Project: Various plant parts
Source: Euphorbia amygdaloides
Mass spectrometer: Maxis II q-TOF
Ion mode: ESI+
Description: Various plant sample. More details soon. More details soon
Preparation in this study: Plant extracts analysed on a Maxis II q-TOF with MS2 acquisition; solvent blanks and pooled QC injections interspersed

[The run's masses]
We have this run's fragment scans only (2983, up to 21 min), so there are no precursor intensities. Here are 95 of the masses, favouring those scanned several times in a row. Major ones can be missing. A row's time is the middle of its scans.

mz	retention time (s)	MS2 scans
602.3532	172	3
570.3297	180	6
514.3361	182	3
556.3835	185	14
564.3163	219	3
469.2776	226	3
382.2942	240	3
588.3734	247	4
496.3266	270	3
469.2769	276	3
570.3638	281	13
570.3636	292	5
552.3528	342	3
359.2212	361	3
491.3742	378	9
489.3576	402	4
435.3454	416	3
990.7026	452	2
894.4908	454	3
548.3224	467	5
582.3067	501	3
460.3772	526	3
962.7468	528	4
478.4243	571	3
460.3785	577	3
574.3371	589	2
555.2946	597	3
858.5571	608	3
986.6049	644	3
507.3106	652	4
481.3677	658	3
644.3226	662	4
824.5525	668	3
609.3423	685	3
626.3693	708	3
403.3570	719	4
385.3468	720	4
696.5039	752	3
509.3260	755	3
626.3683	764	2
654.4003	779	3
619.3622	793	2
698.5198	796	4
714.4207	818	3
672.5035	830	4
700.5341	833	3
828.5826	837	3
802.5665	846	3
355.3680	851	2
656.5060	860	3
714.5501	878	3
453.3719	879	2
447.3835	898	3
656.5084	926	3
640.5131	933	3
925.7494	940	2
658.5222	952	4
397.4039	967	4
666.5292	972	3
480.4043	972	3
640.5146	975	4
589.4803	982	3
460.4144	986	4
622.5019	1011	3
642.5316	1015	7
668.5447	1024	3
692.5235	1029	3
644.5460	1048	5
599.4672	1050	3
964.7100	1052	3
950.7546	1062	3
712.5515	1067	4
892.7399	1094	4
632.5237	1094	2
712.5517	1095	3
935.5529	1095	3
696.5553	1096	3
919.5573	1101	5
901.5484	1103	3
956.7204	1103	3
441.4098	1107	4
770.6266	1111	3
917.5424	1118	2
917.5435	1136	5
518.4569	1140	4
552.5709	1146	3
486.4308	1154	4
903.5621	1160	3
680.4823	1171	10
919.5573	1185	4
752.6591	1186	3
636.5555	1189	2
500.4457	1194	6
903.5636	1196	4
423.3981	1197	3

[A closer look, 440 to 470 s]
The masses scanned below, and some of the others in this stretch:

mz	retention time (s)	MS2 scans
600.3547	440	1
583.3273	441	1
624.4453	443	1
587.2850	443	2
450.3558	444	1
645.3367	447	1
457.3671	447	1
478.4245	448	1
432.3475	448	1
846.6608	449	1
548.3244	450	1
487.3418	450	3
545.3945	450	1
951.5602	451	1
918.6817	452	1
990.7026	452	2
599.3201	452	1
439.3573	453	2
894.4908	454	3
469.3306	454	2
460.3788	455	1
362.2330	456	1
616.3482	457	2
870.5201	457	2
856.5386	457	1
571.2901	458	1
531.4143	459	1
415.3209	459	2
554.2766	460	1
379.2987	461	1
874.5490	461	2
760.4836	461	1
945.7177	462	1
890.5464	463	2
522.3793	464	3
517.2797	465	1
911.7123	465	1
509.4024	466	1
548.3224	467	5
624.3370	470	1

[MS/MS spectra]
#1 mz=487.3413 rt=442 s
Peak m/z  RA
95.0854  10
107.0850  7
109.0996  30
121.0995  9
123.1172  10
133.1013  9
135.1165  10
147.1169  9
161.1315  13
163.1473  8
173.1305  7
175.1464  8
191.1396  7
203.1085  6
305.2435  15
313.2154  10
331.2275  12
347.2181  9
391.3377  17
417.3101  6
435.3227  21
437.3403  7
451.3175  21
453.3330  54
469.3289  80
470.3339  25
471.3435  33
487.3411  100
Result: The ion is C30H47O5+. Confidence 0.91.
Peaks:
  95.0854: C7H11+
  107.0850: C8H11+
  109.0996: C8H13+
  135.1165: C10H15+
  147.1169: C11H15+
  163.1473: C12H19+
  173.1305: C13H17+
  175.1464: C13H19+
  313.2154: C21H29O2+
  347.2181: C21H31O4+
  451.3175: C30H43O3+ (2 H2O lost)
  469.3289: C30H45O4+ (H2O lost)
  487.3411: C30H47O5+ (precursor)

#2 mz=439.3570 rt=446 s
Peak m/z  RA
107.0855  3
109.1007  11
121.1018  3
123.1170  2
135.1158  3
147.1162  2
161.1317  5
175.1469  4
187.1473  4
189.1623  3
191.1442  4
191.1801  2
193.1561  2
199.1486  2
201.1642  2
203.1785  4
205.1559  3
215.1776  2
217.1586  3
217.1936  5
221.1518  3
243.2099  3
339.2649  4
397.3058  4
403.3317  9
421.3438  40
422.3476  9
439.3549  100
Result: The ion is C30H47O2+. Confidence 1.00.
Peaks:
  107.0855: C8H11+
  109.1007: C8H13+
  123.1170: C9H15+
  135.1158: C10H15+
  147.1162: C11H15+
  175.1469: C13H19+
  187.1473: C14H19+
  189.1623: C14H21+
  203.1785: C15H23+
  215.1776: C16H23+
  217.1586: C15H21O+
  217.1936: C16H25+
  221.1518: C14H21O2+
  243.2099: C18H27+
  339.2649: C24H35O+
  421.3438: C30H45O+ (H2O lost)
  439.3549: C30H47O2+ (precursor)

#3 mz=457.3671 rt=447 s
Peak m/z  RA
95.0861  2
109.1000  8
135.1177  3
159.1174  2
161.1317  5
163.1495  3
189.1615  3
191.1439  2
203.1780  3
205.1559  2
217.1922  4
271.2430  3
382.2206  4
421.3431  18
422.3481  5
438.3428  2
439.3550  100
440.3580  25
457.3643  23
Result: The ion is C30H49O3+. This scan alone may not settle the call. Confidence 0.98.
Peaks:
  109.1000: C8H13+
  421.3431: C30H45O+ (2 H2O lost)
  439.3550: C30H47O2+ (H2O lost)
  457.3643: C30H49O3+ (precursor)

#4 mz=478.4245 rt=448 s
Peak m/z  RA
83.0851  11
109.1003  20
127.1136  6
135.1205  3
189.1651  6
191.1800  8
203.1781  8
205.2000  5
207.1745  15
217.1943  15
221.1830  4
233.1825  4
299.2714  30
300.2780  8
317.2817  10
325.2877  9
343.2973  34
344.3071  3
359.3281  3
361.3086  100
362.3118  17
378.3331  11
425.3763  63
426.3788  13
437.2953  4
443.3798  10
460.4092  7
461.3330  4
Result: C30H56NO3+; most likely C30H52O3 as [M+NH4]+. No structure assigned. Confidence 0.94.
Peaks:
  83.0851: C6H11+
  109.1003: C8H13+
  203.1781: C15H23+
  217.1943: C16H25+
  317.2817: C22H37O+
  361.3086: C24H41O2+
  378.3331: C24H44NO2+
  425.3763: C30H49O+ (2 H2O + NH3 lost)

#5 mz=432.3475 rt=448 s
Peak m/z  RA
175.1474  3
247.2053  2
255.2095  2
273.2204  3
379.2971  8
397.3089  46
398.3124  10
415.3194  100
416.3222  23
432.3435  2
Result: C27H46NO3+; most likely C27H42O3 as [M+NH4]+. No structure assigned. Confidence 0.97. Class: Steroids and steroid derivatives.
Peaks:
  379.2971: C27H39O+ (2 H2O + NH3 lost)
  397.3089: C27H41O2+ (H2O + NH3 lost)
  415.3194: C27H43O3+ (NH3 lost)
  432.3435: C27H46NO3+ (precursor)

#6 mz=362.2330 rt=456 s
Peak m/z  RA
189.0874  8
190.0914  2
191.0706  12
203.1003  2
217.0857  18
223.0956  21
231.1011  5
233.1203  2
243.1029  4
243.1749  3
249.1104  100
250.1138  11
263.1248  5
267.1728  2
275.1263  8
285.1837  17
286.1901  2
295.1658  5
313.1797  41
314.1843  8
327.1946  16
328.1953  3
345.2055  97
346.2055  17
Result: C21H32NO4+; most likely C21H28O4 as [M+NH4]+. No structure assigned. Confidence 0.86.
Peaks:
  217.0857: C13H13O3+
  223.0956: C12H15O4+
  231.1011: C14H15O3+
  249.1104: C14H17O4+
  275.1263: C16H19O4+ (C5H13N lost)
  285.1837: C19H25O2+ (C2H7NO2 lost)
  327.1946: C21H27O3+ (H2O + NH3 lost)
  345.2055: C21H29O4+ (NH3 lost)

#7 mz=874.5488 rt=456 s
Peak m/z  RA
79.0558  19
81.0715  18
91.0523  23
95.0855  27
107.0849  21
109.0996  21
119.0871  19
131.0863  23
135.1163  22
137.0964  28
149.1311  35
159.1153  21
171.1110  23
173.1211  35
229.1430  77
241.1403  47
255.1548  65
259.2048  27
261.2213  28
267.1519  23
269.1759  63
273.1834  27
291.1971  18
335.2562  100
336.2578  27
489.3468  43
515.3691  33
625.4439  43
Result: Fragments with one fitting formula: 159.1153 C12H15+, 149.1311 C11H17+, 135.1163 C10H15+, 107.0849 C8H11+, 95.0855 C7H11+. No confident formula. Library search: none.

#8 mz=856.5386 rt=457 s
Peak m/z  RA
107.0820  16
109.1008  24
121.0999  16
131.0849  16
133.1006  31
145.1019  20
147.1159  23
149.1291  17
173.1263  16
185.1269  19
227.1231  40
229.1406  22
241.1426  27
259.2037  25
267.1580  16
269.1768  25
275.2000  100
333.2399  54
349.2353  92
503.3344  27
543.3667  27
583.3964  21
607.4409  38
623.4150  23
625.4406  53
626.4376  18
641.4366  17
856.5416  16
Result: Fragments with one fitting formula: 147.1159 C11H15+, 131.0849 C10H11+, 109.1008 C8H13+. No confident formula. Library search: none.

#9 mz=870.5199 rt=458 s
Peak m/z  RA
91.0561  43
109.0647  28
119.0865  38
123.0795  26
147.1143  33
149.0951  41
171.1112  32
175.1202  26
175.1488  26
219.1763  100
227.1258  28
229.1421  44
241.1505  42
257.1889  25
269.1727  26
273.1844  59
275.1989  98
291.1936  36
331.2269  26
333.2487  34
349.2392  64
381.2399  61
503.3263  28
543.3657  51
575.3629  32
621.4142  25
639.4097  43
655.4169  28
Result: Tentative composition C45H76NO15+. Confidence 0.55.
Peaks:
  109.0647: C7H9O+
  123.0795: C8H11O+
  149.0951: C10H13O+
  227.1258: C12H19O4+
  229.1421: C12H21O4+
  257.1889: C18H25O+
  269.1727: C15H25O4+
  273.1844: C18H25O2+
  275.1989: C18H27O2+
  291.1936: C18H27O3+
  331.2269: C24H29N+•
  349.2392: C24H31NO+•
  381.2399: C25H33O3+
  543.3657: C33H51O6+
  639.4097: C35H59O10+

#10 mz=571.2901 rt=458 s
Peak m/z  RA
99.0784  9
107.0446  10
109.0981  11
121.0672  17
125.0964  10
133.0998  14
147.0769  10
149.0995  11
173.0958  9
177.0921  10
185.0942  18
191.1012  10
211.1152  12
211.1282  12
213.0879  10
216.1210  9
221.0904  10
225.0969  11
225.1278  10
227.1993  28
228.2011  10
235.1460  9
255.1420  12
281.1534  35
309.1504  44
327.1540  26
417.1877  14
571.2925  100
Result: No confident formula. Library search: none.

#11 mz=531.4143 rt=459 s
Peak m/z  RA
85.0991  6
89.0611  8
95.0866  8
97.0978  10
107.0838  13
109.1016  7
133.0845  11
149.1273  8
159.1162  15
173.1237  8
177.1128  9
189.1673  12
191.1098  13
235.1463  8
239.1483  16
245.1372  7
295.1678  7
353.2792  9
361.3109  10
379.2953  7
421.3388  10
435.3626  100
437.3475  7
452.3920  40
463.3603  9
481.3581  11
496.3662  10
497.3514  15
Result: The ion is C32H55N2O4+. Another ion of the same compound would help confirm this.

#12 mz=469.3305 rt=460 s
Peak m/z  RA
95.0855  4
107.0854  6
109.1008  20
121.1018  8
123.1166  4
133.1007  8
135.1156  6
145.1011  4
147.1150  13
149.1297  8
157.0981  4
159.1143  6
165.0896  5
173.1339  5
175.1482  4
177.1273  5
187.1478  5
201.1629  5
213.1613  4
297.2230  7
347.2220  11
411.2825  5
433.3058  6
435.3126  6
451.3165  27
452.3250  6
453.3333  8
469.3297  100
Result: The ion is C30H45O4+.

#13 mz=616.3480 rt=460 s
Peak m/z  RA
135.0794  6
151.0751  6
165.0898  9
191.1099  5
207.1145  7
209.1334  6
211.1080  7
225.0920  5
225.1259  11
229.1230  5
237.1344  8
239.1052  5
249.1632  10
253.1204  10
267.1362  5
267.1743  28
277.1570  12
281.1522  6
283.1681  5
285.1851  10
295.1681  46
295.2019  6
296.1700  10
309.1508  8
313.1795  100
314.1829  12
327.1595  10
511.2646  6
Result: C34H50NO9+; most likely C34H46O9 as [M+NH4]+. No structure assigned. Confidence 0.90.
Peaks:
  135.0794: C9H11O+
  151.0751: C9H11O2+
  165.0898: C10H13O2+
  225.1259: C16H17O+
  239.1052: C16H15O2+
  249.1632: C19H21+
  253.1204: C17H17O2+
  267.1362: C18H19O2+
  277.1570: C20H21O+
  281.1522: C19H21O2+
  283.1681: C19H23O2+
  295.1681: C20H23O2+
  313.1795: C20H25O3+
  327.1595: C23H21NO+•
  511.2646: C30H39O7+

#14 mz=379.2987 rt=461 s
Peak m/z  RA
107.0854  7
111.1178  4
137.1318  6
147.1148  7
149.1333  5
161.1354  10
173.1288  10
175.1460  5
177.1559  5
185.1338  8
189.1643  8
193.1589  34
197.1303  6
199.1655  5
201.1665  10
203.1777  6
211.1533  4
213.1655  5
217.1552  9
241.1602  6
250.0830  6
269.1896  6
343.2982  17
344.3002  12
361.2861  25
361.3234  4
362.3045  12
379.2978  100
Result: The ion is C27H39O+. Another ion of the same compound would help confirm this.

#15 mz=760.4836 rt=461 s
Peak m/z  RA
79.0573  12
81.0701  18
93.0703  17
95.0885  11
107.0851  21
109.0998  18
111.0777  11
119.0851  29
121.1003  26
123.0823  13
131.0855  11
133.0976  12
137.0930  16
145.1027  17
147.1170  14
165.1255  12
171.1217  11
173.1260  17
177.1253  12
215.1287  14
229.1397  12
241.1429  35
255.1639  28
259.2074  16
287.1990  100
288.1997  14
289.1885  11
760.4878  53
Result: Fragments with one fitting formula: 131.0855 C10H11+, 119.0851 C9H11+, 109.0998 C8H13+, 107.0851 C8H11+, 81.0701 C6H9+. No confident formula. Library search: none.

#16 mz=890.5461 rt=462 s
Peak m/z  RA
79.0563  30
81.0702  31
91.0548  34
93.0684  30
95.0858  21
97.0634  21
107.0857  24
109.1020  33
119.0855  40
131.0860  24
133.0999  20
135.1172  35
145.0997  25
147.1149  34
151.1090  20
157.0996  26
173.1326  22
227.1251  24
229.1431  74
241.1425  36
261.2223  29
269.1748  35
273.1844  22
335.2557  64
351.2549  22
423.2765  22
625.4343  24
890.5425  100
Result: Fragments with one fitting formula: 157.0996 C12H13+, 145.0997 C11H13+, 119.0855 C9H11+, 107.0857 C8H11+, 81.0702 C6H9+. No confident formula. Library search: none.

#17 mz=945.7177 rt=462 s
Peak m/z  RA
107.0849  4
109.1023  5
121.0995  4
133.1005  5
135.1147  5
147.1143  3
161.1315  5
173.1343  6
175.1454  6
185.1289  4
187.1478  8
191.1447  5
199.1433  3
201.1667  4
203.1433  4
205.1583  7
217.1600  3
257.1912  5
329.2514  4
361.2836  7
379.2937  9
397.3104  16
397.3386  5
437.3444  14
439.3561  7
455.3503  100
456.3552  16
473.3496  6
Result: Tentative composition C60H97O8+. Confidence 0.81.
Peaks:
  107.0849: C8H11+
  187.1478: C14H19+
  205.1583: C14H21O+
  437.3444: C23H49O7+
  439.3561: C30H47O2+
  455.3503: C30H47O3+

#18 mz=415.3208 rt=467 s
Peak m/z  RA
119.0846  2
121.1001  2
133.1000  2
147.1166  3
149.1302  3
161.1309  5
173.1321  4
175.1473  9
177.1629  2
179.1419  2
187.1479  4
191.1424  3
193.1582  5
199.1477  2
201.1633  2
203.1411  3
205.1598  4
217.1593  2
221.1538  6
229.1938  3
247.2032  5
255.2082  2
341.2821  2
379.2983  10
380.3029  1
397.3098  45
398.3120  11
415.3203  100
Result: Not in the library, but it fragments like 9-acetyl-17-hydroxy-10,14-dimethyl-20-oxahexacyclo[11.9.0.0<2,10>.0<4,9>.0<14, 19>.0<19,21>]docosane (CC(=O)C12CCCCC1CC1C3CC4OC45CC(O)CCC5(C)C3CCC12C) offset by +28.0313 = +C2H4. 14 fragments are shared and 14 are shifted. That gives C27H42O3 ([M+H]+). The link is tentative.
Peaks:
  119.0846: C9H11+
  147.1166: C11H15+
  173.1321: C13H17+
  175.1473: C13H19+
  177.1629: C13H21+
  179.1419: C12H19O+
  187.1479: C14H19+
  191.1424: C13H19O+
  193.1582: C13H21O+
  199.1477: C15H19+
  201.1633: C15H21+
  203.1411: C14H19O+
  229.1938: C17H25+
  255.2082: C19H27+
  341.2821: C24H37O+ (C3H6O2 lost)
  379.2983: C27H39O+ (2 H2O lost)
  397.3098: C27H41O2+ (H2O lost)
  415.3203: C27H43O3+ (precursor)

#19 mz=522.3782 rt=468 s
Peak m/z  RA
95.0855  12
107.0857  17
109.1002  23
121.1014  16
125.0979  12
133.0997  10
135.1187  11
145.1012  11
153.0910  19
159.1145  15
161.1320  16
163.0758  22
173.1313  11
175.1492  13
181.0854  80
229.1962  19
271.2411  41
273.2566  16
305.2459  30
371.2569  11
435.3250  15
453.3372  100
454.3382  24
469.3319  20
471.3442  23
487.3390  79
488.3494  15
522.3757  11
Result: C30H52NO6+; most likely C30H48O6 as [M+NH4]+. No structure assigned. Confidence 0.97.
Peaks:
  95.0855: C7H11+
  107.0857: C8H11+
  109.1002: C8H13+
  145.1012: C11H13+
  153.0910: C9H13O2+
  173.1313: C13H17+
  181.0854: C10H13O3+
  271.2411: C20H31+
  273.2566: C20H33+
  305.2459: C20H33O2+
  487.3390: C30H47O5+ (H2O + NH3 lost)
  522.3757: C30H52NO6+ (precursor)

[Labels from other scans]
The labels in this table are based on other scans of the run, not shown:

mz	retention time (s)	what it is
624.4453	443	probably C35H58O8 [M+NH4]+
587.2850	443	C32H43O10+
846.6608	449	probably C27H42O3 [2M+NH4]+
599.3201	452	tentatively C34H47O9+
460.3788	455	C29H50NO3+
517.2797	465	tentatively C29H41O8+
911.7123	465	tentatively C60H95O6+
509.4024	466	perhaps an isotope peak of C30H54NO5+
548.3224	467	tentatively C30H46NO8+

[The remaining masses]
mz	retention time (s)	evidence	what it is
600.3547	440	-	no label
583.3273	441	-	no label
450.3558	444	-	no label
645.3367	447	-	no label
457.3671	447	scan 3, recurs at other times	probably C30H49O3+ (perhaps background, or a peak's tail)
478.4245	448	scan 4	probably C30H52O3 [M+NH4]+
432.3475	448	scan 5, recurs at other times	probably C27H42O3 [M+NH4]+ (perhaps background, or a peak's tail)
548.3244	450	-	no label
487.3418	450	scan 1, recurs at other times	C30H47O5+ (perhaps background, or a peak's tail)
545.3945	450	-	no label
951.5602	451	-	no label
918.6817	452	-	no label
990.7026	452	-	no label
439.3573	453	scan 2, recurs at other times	C30H47O2+ (perhaps background, or a peak's tail)
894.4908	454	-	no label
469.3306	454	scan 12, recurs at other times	probably C30H45O4+ (perhaps background, or a peak's tail)
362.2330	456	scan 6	probably C21H28O4 [M+NH4]+
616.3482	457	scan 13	probably C34H46O9 [M+NH4]+
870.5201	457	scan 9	tentatively C45H76NO15+
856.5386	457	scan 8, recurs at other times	no label (perhaps background, or a peak's tail)
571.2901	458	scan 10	no label
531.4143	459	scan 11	probably C32H55N2O4+
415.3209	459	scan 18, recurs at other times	probably C27H42O3 [M+H]+ (perhaps background, or a peak's tail)
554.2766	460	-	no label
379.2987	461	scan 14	probably C27H39O+
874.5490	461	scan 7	no label
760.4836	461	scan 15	no label
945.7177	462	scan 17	tentatively C60H97O8+
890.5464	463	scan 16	no label
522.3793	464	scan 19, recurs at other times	probably C30H48O6 [M+NH4]+ (perhaps background, or a peak's tail)
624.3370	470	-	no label